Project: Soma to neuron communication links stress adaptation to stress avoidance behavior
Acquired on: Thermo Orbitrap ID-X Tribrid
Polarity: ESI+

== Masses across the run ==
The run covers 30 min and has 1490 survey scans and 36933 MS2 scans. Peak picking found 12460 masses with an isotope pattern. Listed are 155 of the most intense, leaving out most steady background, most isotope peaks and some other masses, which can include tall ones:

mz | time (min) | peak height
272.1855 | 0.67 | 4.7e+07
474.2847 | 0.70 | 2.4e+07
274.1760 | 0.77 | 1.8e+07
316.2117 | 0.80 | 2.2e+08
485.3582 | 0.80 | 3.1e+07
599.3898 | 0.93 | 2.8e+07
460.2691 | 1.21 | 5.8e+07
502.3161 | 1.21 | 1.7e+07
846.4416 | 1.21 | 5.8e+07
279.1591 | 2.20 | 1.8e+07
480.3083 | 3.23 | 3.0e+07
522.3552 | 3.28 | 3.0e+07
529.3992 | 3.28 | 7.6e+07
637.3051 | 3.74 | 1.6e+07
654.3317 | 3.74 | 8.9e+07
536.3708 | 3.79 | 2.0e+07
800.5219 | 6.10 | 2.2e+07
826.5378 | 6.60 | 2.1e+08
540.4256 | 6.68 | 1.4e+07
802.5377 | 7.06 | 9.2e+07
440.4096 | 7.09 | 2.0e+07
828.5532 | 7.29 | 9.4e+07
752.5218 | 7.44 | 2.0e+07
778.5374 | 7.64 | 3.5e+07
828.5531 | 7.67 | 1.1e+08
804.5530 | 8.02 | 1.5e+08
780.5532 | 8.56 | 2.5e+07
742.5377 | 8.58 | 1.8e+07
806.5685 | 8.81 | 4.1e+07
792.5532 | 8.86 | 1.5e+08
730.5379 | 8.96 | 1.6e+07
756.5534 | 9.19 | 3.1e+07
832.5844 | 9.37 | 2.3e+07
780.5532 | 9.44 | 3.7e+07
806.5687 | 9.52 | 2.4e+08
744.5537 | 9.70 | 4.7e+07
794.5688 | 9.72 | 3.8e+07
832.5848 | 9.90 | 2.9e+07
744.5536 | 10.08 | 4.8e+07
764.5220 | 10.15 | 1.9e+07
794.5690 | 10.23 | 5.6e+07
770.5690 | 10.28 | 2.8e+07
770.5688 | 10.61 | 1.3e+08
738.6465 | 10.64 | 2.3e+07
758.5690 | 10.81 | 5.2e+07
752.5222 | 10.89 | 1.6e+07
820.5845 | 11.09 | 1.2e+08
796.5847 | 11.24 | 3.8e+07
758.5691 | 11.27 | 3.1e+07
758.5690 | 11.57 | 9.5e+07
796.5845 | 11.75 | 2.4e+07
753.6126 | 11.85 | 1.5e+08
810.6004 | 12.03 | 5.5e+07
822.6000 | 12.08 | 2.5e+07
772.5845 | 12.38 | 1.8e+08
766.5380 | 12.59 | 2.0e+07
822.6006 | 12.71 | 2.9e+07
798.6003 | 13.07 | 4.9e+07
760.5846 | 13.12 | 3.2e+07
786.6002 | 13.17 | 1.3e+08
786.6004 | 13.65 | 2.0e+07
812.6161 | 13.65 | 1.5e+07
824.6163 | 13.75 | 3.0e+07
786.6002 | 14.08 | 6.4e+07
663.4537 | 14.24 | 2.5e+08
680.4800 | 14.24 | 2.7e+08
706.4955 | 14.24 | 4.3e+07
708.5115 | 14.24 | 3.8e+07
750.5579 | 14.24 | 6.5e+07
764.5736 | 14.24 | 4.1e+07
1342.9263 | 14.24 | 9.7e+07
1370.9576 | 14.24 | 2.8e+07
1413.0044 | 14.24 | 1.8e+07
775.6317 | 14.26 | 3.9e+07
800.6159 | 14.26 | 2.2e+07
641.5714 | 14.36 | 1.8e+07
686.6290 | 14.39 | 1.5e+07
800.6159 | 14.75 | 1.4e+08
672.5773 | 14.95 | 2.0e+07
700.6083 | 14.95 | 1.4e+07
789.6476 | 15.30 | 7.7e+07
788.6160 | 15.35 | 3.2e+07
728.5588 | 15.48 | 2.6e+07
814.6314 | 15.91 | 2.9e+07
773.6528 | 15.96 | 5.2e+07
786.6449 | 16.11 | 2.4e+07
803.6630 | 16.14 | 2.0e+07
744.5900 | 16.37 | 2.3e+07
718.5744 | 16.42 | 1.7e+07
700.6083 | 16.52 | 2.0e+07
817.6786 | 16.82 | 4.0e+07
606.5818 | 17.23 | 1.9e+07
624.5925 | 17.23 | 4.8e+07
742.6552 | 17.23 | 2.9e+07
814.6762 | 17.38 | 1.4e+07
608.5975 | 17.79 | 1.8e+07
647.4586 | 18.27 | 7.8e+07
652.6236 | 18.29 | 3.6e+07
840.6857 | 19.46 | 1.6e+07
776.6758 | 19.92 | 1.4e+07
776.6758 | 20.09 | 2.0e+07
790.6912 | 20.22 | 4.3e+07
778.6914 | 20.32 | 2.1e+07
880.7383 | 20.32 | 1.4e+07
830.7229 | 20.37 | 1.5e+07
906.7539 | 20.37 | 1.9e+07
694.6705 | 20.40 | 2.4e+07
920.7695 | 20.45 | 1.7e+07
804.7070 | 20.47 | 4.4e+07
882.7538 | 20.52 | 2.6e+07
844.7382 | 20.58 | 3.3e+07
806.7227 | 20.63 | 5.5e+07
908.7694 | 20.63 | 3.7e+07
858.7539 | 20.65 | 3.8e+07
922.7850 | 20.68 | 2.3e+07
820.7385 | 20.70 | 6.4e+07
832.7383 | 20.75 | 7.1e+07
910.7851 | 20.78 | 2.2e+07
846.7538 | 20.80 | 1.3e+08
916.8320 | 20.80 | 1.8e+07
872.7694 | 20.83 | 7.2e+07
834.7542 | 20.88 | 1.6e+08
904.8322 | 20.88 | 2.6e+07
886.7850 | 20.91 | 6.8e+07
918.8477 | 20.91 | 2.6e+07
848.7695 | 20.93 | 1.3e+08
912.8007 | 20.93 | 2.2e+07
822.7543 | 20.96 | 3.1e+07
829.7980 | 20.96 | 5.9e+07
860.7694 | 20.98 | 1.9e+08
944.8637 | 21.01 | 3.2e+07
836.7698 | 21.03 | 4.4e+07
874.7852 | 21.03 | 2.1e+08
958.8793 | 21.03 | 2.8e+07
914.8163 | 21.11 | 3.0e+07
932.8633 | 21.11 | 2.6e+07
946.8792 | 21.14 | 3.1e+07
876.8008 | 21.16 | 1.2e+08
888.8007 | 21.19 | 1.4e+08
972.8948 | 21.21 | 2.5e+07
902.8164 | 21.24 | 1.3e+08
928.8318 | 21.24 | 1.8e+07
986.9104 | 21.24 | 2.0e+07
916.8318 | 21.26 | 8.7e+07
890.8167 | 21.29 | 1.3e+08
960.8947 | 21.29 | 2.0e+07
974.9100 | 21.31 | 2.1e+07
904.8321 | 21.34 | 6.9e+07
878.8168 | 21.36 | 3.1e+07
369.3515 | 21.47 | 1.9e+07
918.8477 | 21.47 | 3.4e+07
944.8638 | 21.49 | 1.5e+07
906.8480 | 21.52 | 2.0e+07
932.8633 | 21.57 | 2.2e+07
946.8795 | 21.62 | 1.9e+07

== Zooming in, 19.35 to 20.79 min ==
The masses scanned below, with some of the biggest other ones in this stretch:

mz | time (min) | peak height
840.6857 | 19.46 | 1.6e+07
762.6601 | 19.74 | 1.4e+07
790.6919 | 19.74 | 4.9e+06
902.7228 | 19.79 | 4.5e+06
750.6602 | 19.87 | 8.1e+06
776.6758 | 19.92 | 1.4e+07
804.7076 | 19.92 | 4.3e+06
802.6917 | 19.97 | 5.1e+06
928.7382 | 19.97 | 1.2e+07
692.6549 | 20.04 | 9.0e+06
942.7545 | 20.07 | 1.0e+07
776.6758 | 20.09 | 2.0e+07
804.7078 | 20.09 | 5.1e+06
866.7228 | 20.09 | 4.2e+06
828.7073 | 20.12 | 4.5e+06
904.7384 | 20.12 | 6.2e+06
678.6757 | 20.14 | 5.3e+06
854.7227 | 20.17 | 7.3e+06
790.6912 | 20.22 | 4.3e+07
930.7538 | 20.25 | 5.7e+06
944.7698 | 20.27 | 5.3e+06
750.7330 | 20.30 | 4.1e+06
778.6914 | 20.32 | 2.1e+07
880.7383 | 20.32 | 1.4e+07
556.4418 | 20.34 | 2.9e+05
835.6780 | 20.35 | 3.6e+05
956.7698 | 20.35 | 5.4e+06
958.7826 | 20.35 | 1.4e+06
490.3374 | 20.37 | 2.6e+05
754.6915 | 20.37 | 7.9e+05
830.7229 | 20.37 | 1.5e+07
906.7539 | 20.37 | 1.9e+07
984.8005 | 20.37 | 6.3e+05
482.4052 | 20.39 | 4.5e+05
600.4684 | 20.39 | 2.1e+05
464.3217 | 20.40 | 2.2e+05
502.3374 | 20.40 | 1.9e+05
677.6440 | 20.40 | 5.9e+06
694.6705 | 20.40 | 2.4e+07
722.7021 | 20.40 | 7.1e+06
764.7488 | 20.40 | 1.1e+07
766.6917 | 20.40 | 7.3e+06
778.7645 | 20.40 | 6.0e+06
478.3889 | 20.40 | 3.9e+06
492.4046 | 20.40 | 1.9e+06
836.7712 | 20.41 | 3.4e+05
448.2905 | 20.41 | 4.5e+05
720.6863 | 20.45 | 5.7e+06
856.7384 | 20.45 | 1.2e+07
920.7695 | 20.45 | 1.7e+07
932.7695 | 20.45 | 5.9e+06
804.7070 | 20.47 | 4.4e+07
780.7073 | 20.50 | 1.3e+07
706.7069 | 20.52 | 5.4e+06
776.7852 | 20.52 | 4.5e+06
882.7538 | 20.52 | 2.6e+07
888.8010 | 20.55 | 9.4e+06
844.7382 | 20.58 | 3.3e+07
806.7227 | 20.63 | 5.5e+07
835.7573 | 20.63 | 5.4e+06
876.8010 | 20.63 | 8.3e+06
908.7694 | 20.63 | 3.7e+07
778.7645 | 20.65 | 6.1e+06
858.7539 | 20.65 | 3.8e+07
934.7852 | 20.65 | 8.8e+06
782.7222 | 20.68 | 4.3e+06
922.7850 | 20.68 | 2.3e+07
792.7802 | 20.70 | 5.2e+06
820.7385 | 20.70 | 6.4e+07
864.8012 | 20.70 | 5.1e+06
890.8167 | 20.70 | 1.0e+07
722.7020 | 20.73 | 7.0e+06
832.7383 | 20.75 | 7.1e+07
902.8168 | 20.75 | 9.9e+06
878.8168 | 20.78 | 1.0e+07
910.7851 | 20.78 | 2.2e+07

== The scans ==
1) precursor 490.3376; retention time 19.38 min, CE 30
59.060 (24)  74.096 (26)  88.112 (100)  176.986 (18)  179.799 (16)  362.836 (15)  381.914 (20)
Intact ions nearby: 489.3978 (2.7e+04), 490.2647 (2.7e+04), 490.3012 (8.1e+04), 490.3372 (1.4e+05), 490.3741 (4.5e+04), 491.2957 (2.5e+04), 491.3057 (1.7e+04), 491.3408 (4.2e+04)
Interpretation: Fragments with one fitting formula: 88.112 C5H14N+, 74.096 C4H12N+, 59.060 C2H7N2+. No confident formula. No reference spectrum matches. The spectrum may be mixed.

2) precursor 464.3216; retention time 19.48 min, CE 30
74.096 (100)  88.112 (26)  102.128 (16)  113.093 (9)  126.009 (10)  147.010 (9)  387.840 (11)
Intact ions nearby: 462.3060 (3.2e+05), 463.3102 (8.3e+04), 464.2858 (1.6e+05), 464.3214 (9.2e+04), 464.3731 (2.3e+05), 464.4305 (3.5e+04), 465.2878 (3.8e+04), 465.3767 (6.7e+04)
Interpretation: Tentative composition C23H46NO8+. This ion alone may not settle the call. The spectrum may be mixed.
Assigned peaks: 102.128: C6H16N+; 88.112: C5H14N+; 74.096: C4H12N+

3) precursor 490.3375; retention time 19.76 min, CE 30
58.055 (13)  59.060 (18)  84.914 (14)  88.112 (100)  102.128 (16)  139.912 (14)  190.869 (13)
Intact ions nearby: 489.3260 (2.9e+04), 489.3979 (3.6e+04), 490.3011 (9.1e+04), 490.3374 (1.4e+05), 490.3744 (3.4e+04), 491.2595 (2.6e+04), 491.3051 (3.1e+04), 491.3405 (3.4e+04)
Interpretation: Fragments with one fitting formula: 102.128 C6H16N+, 88.112 C5H14N+, 59.060 C2H7N2+. No confident formula. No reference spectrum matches. The spectrum may be mixed.

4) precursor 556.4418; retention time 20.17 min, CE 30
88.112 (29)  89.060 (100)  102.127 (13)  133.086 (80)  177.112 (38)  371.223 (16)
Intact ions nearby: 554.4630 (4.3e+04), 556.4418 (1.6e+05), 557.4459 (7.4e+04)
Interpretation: Ion formula C28H62NO9+; adduct and structure open.
Assigned peaks: 177.112: C8H17O4+; 133.086: C6H13O3+; 89.060: C4H9O2+

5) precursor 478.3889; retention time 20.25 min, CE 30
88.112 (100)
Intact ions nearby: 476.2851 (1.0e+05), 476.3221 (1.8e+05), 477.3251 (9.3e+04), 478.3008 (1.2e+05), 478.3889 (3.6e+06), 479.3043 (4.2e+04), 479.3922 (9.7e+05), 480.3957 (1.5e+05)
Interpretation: Ion formula C29H52NO4+; adduct and structure open.
Assigned peaks: 88.112: C5H14N+

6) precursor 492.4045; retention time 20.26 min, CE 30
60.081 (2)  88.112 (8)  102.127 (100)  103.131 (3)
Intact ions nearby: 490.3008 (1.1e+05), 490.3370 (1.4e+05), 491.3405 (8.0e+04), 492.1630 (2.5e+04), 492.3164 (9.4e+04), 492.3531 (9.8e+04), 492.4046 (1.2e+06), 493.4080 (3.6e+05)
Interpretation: Tentative composition C30H54NO4+.
Assigned peaks: 102.127: C6H16N+; 88.112: C5H14N+

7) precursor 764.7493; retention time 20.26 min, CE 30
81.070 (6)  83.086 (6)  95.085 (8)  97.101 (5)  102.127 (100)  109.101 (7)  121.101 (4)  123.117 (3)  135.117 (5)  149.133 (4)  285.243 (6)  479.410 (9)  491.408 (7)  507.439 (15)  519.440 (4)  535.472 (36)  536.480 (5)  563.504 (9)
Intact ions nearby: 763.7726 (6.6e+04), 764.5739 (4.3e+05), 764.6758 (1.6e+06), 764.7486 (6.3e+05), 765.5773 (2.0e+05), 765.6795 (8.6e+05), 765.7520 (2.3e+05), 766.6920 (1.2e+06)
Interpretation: Tentative composition C49H98NO4+. The spectrum may be mixed.
Assigned peaks: 285.243: C17H33O3+; 135.117: C10H15+; 109.101: C8H13+; 97.101: C7H13+; 95.085: C7H11+; 83.086: C6H11+; 81.070: C6H9+

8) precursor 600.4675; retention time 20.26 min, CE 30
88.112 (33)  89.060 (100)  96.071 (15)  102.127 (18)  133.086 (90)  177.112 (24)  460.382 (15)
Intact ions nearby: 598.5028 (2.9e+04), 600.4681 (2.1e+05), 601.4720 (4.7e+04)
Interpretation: Ion formula C30H66NO10+; adduct and structure open.
Assigned peaks: 177.112: C8H17O4+; 133.086: C6H13O3+; 89.060: C4H9O2+

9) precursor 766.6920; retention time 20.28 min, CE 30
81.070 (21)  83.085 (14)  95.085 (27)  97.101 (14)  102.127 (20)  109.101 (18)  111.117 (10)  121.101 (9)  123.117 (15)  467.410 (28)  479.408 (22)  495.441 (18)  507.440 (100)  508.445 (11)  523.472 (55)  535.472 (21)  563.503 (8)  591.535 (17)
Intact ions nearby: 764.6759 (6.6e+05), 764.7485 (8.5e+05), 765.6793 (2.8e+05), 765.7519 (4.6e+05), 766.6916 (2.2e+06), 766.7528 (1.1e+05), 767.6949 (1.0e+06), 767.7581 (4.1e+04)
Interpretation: Ion formula C47H92NO6+; adduct and structure open.
Assigned peaks: 591.535: C38H71O4+; 563.503: C36H67O4+; 535.472: C34H63O4+; 523.472: C33H63O4+; 507.440: C32H59O4+; 495.441: C31H59O4+; 479.408: C30H55O4+; 467.410: C29H55O4+; 123.117: C9H15+; 121.101: C9H13+; 111.117: C8H15+; 109.101: C8H13+; 97.101: C7H13+; 95.085: C7H11+; 83.085: C6H11+; 81.070: C6H9+

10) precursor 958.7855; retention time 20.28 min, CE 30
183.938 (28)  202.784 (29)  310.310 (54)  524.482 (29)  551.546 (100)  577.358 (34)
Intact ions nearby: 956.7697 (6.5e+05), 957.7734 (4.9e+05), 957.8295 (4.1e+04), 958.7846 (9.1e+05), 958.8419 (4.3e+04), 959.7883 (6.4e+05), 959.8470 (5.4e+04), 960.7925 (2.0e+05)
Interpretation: Ion formula C62H104NO6+; adduct and structure open. This scan alone may not settle the call.

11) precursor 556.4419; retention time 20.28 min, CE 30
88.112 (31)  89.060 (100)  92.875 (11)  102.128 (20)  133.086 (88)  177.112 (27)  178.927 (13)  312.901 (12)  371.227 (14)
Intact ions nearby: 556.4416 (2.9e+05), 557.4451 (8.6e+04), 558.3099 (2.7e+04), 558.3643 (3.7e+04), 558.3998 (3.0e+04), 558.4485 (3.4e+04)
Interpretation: Ion formula C28H62NO9+; adduct and structure open.
Assigned peaks: 371.227: C16H35O9+; 177.112: C8H17O4+; 133.086: C6H13O3+; 89.060: C4H9O2+

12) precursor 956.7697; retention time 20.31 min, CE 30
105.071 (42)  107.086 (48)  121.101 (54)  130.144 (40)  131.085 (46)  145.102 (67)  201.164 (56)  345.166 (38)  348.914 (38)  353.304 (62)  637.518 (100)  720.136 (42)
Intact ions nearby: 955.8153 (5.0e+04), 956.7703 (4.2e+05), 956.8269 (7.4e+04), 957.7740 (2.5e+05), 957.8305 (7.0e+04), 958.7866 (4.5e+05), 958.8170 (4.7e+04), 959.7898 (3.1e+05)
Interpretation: Tentative composition C62H102NO6+.
Assigned peaks: 637.518: C42H69O4+; 353.304: C22H41O3+; 201.164: C15H21+; 145.102: C11H13+; 131.085: C10H11+; 121.101: C9H13+; 107.086: C8H11+; 105.071: C8H9+

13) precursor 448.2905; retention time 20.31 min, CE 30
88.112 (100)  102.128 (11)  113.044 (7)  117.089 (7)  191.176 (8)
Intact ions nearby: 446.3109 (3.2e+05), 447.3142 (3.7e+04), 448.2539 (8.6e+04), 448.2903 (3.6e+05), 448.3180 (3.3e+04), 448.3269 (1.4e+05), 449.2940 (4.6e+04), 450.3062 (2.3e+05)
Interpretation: Fragments with one fitting formula: 102.128 C6H16N+, 88.112 C5H14N+. No confident formula. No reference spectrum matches.

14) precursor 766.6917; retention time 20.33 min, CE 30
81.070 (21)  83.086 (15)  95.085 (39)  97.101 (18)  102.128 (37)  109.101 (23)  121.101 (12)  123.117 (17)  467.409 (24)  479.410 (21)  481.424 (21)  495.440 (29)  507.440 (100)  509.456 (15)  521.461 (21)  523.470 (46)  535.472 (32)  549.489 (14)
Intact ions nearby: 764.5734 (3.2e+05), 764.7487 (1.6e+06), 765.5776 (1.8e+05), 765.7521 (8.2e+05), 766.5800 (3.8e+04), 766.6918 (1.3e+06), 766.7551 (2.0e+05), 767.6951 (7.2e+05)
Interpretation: Ion formula C47H92NO6+; adduct and structure open. Likely class: Glycerolipids.
Assigned peaks: 535.472: C34H63O4+; 523.470: C33H63O4+; 509.456: C32H61O4+; 507.440: C32H59O4+; 495.440: C31H59O4+; 481.424: C30H57O4+; 479.410: C30H55O4+; 467.409: C29H55O4+; 123.117: C9H15+; 121.101: C9H13+; 109.101: C8H13+; 97.101: C7H13+; 95.085: C7H11+; 83.086: C6H11+; 81.070: C6H9+

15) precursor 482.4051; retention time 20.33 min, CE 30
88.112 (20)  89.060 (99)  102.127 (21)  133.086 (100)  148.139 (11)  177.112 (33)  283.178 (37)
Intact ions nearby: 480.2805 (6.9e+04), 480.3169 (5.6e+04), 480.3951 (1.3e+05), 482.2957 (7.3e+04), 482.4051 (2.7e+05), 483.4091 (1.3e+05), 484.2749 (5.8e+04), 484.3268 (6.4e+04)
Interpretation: Ion formula C25H56NO7+; adduct and structure open.

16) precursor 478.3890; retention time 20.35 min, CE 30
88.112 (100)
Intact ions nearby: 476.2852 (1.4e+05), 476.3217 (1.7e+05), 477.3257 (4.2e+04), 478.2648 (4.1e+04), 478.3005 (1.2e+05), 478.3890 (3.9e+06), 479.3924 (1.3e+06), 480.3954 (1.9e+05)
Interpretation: Ion formula C29H52NO4+; adduct and structure open. Likely class: Steroids and steroid derivatives.
Assigned peaks: 88.112: C5H14N+

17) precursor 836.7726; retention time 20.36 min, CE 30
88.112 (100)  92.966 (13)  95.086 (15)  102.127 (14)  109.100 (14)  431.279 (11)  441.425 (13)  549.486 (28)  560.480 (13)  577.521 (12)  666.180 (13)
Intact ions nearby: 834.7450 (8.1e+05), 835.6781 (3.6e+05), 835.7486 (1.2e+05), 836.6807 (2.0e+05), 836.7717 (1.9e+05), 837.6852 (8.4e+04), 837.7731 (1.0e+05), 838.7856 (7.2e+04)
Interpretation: Ion formula C52H102NO6+; adduct and structure open.
Assigned peaks: 549.486: C35H65O4+; 109.100: C8H13+; 95.086: C7H11+

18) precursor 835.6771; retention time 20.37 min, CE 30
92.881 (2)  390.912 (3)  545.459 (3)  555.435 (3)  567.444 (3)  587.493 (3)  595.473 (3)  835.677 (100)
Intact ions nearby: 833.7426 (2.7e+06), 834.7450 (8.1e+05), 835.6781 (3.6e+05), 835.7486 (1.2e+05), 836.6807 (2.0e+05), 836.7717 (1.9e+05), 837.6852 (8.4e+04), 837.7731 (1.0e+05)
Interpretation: Tentative composition C52H92NaO6+. This ion alone may not settle the call.

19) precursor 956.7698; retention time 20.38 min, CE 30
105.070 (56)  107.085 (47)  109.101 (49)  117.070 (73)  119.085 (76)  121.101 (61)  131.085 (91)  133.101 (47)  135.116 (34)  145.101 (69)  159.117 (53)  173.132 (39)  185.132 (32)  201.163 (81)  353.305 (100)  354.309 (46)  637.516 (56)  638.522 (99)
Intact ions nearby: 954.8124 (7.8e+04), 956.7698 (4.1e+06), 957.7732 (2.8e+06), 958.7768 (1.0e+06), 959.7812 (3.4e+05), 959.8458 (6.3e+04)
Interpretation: Tentative composition C60H103NNaO6+. This ion alone may not settle the call.
Assigned peaks: 638.522: C40H71NaO4+•; 353.305: C22H41O3+; 201.163: C15H21+; 185.132: C14H17+; 173.132: C13H17+; 159.117: C12H15+; 145.101: C11H13+; 135.116: C10H15+; 133.101: C10H13+; 131.085: C10H11+; 121.101: C9H13+; 119.085: C9H11+; 117.070: C9H9+; 109.101: C8H13+; 107.085: C8H11+; 105.070: C8H9+

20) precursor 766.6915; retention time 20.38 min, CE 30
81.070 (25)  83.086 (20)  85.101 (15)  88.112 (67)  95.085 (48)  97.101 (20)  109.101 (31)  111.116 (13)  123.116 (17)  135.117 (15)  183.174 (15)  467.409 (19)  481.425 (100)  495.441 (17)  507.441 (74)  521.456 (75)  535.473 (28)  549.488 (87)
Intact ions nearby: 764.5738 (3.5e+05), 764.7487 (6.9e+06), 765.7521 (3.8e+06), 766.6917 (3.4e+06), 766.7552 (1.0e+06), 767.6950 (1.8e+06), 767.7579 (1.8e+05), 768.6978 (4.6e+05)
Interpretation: Ion formula C47H92NO6+; adduct and structure open.
Assigned peaks: 549.488: C35H65O4+; 535.473: C34H63O4+; 521.456: C33H61O4+; 507.441: C32H59O4+; 495.441: C31H59O4+; 481.425: C30H57O4+; 467.409: C29H55O4+; 183.174: C12H23O+; 135.117: C10H15+; 123.116: C9H15+; 111.116: C8H15+; 109.101: C8H13+; 97.101: C7H13+; 95.085: C7H11+; 85.101: C6H13+; 83.086: C6H11+; 81.070: C6H9+

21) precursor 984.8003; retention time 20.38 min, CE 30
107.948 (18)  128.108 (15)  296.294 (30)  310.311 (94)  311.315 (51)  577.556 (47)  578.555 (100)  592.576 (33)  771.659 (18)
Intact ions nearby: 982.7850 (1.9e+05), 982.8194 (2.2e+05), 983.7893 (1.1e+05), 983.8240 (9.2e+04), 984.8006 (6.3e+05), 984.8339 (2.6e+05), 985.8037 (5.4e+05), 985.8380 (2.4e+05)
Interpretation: Tentative composition C62H107NNaO6+. This ion alone may not settle the call.

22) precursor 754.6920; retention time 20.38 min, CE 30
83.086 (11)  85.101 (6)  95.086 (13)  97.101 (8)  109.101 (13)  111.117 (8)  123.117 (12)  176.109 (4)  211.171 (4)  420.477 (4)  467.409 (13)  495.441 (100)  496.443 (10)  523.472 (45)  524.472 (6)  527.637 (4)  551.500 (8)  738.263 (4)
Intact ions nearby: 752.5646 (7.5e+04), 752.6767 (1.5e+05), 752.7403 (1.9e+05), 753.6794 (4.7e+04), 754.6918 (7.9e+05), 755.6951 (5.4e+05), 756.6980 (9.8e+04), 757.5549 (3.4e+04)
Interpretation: [M+NH4]+ of TG 43:0, C46H88O6 (rule-based lipid annotation).
Assigned peaks: 523.472: C33H63O4+; 495.441: C31H59O4+; 467.409: C29H55O4+; 123.117: C9H15+; 111.117: C8H15+; 109.101: C8H13+; 97.101: C7H13+; 95.086: C7H11+; 85.101: C6H13+; 83.086: C6H11+

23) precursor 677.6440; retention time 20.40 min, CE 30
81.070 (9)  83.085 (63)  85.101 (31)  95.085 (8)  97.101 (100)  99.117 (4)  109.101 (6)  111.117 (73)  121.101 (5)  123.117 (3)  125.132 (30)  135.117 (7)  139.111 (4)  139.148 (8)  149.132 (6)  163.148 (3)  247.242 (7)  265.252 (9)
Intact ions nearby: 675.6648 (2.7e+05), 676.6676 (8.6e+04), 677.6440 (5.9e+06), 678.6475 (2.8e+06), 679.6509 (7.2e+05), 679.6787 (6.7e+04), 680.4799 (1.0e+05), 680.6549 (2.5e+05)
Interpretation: Tentative composition C44H85O4+.
Assigned peaks: 265.252: C18H33O+; 247.242: C18H31+; 149.132: C11H17+; 139.148: C10H19+; 135.117: C10H15+; 125.132: C9H17+; 121.101: C9H13+; 111.117: C8H15+; 109.101: C8H13+; 97.101: C7H13+; 95.085: C7H11+; 85.101: C6H13+; 83.085: C6H11+; 81.070: C6H9+

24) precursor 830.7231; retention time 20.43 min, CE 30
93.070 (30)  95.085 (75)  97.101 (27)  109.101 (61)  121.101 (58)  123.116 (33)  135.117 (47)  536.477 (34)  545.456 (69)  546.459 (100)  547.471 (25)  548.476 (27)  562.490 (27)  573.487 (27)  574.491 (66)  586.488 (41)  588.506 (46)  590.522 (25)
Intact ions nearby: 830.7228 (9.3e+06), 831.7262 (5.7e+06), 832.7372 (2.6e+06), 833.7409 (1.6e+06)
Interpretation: triacylglycerol; TG 49:4; C52H92O6; [M+NH4]+. Sum composition; the individual chains are not resolved.
Assigned peaks: 573.487: C37H65O4+; 547.471: C35H63O4+; 545.456: C35H61O4+; 135.117: C10H15+; 123.116: C9H15+; 121.101: C9H13+; 109.101: C8H13+; 97.101: C7H13+; 95.085: C7H11+; 93.070: C7H9+

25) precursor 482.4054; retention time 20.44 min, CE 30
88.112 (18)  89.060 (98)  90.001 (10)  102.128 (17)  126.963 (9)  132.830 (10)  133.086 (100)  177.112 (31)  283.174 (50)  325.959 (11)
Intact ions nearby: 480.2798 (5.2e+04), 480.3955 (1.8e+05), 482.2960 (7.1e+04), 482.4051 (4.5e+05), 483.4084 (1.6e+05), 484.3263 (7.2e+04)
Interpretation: C25H56NO7+; most likely C25H52O7 as [M+NH4]+. No structure assigned. Likely class: Organooxygen compounds.
Candidates for C25H52O7 [M+NH4]+, with the chance of each: CCCCCCCCCCCCCOCCOCCOCCOCCOCCOCCO: 28%; CCCCCCCCCCCC(C)OCCOCCOCCOCCOCCOCCO (in silico): 6%; none of these: 66%
Assigned peaks: 283.174: C12H27O7+

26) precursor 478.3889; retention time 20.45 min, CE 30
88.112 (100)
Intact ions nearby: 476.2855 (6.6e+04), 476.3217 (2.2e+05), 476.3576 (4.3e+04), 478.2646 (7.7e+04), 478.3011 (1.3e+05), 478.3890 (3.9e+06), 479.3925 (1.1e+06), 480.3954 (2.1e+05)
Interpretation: Ion formula C29H52NO4+; adduct and structure open. Likely class: Steroids and steroid derivatives.
Assigned peaks: 88.112: C5H14N+

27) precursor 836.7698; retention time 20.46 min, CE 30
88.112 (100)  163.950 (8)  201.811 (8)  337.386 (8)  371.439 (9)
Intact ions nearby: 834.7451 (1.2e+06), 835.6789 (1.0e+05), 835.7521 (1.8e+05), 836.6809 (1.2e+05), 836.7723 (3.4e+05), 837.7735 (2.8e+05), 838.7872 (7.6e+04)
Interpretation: Ion formula C52H102NO6+; adduct and structure open.

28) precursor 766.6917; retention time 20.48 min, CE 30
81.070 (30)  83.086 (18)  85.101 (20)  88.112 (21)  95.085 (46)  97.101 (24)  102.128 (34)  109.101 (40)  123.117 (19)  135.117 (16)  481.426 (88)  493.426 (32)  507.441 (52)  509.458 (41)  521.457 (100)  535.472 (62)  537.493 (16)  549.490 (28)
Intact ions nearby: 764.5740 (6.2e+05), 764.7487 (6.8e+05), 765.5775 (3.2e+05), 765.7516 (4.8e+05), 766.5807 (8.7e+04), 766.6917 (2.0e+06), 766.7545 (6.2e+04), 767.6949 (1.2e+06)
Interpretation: Ion formula C47H92NO6+; adduct and structure open.
Assigned peaks: 535.472: C34H63O4+; 521.457: C33H61O4+; 507.441: C32H59O4+; 135.117: C10H15+; 123.117: C9H15+; 109.101: C8H13+; 97.101: C7H13+; 95.085: C7H11+; 85.101: C6H13+; 83.086: C6H11+; 81.070: C6H9+

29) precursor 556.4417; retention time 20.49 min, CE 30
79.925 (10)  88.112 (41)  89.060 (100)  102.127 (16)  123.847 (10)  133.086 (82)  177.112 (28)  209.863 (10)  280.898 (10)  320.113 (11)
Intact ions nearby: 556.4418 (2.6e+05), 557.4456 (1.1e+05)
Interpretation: Ion formula C28H62NO9+; adduct and structure open. Likely class: Organooxygen compounds.
Assigned peaks: 177.112: C8H17O4+; 133.086: C6H13O3+; 89.060: C4H9O2+

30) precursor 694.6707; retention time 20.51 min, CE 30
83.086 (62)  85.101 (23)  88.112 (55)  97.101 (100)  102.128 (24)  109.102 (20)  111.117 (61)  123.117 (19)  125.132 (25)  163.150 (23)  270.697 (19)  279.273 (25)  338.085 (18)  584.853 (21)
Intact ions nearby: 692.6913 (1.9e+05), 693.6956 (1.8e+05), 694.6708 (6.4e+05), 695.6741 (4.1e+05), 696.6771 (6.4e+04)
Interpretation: Ion formula C44H88NO4+; adduct and structure open.
Assigned peaks: 125.132: C9H17+; 123.117: C9H15+; 111.117: C8H15+; 109.102: C8H13+; 97.101: C7H13+; 85.101: C6H13+; 83.086: C6H11+

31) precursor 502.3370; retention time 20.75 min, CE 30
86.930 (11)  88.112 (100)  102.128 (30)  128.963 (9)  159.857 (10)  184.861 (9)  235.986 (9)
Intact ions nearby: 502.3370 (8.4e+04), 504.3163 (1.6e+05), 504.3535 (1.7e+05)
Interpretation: Fragments with one fitting formula: 102.128 C6H16N+, 88.112 C5H14N+. Tentative formulas, best first: C26H48NO8+, score 0.30. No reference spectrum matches.

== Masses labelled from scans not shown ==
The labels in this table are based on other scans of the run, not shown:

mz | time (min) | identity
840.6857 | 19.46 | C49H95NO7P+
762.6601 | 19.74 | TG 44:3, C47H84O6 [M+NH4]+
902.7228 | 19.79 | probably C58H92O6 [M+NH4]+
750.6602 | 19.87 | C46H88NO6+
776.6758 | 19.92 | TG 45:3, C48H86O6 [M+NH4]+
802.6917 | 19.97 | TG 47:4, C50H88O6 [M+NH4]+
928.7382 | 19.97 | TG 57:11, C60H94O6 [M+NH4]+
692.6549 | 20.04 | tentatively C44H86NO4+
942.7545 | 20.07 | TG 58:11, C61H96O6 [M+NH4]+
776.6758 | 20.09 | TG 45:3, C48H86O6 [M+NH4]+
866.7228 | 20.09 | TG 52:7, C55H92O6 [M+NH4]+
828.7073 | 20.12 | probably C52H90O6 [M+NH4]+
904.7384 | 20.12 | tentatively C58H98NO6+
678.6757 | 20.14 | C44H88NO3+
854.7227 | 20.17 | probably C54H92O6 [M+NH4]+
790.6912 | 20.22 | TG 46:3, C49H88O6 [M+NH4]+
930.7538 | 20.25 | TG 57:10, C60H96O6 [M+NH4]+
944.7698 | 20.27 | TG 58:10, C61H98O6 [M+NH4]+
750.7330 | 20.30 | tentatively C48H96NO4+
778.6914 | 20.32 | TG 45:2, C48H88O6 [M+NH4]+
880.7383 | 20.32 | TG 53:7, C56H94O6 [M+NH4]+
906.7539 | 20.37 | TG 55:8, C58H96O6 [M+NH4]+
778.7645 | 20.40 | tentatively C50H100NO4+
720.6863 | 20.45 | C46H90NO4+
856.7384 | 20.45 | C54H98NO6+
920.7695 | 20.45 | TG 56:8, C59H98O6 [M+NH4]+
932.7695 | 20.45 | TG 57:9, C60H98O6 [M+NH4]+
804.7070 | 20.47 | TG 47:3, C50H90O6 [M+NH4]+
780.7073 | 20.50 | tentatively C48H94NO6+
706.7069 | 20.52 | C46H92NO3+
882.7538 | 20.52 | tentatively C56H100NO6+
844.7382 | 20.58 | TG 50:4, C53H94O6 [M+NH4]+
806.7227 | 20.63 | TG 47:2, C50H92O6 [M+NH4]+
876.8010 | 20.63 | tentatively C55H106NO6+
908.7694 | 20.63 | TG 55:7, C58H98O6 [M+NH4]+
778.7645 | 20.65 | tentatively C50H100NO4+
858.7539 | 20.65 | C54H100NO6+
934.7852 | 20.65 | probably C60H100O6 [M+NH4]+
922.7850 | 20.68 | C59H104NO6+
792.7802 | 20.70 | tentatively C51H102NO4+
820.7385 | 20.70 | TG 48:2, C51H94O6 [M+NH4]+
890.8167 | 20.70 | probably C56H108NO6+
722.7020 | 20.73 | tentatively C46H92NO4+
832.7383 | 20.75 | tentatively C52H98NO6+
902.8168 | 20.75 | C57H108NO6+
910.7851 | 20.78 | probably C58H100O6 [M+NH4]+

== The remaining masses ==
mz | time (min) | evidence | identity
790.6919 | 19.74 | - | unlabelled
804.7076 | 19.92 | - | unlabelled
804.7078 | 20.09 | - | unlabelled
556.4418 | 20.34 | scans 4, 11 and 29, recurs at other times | C28H62NO9+ (perhaps background, or a peak's tail)
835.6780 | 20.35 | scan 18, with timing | probably [M+Na]+ of the molecule that gives 830.7229 (TG 49:4)
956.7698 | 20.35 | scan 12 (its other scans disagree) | tentatively C62H102NO6+
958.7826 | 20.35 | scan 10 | probably C62H104NO6+
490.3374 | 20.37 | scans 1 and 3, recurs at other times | unlabelled (perhaps background, or a peak's tail)
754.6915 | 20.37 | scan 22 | TG 43:0, C46H88O6 [M+NH4]+
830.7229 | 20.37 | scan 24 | TG 49:4, C52H92O6 [M+NH4]+
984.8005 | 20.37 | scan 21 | tentatively C62H107NNaO6+
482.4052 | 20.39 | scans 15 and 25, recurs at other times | probably C25H52O7 [M+NH4]+ (perhaps background, or a peak's tail)
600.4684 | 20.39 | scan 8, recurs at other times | C30H66NO10+ (perhaps background, or a peak's tail)
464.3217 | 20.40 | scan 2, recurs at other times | tentatively C23H46NO8+ (the spectrum may be mixed) (perhaps background, or a peak's tail)
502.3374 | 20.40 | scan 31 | unlabelled
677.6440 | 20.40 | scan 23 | tentatively C44H85O4+
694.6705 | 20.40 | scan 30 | C44H88NO4+
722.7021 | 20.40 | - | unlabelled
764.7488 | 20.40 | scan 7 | tentatively C49H98NO4+ (the spectrum may be mixed)
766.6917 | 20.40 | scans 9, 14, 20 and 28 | C47H92NO6+
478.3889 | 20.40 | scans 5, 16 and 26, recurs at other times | C29H52NO4+ (perhaps background, or a peak's tail)
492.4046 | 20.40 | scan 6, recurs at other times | tentatively C30H54NO4+ (perhaps background, or a peak's tail)
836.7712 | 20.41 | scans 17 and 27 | C52H102NO6+
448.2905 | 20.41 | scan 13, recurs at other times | unlabelled (perhaps background, or a peak's tail)
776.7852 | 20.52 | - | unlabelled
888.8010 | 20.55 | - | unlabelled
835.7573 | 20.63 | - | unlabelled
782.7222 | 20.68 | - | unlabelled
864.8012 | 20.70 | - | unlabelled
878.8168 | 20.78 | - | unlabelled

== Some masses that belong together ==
- At 20.37 min, 2 masses probably come from one molecule, TG 49:4 (C52H92O6): 830.7229 [M+NH4]+ and 835.6780 [M+Na]+.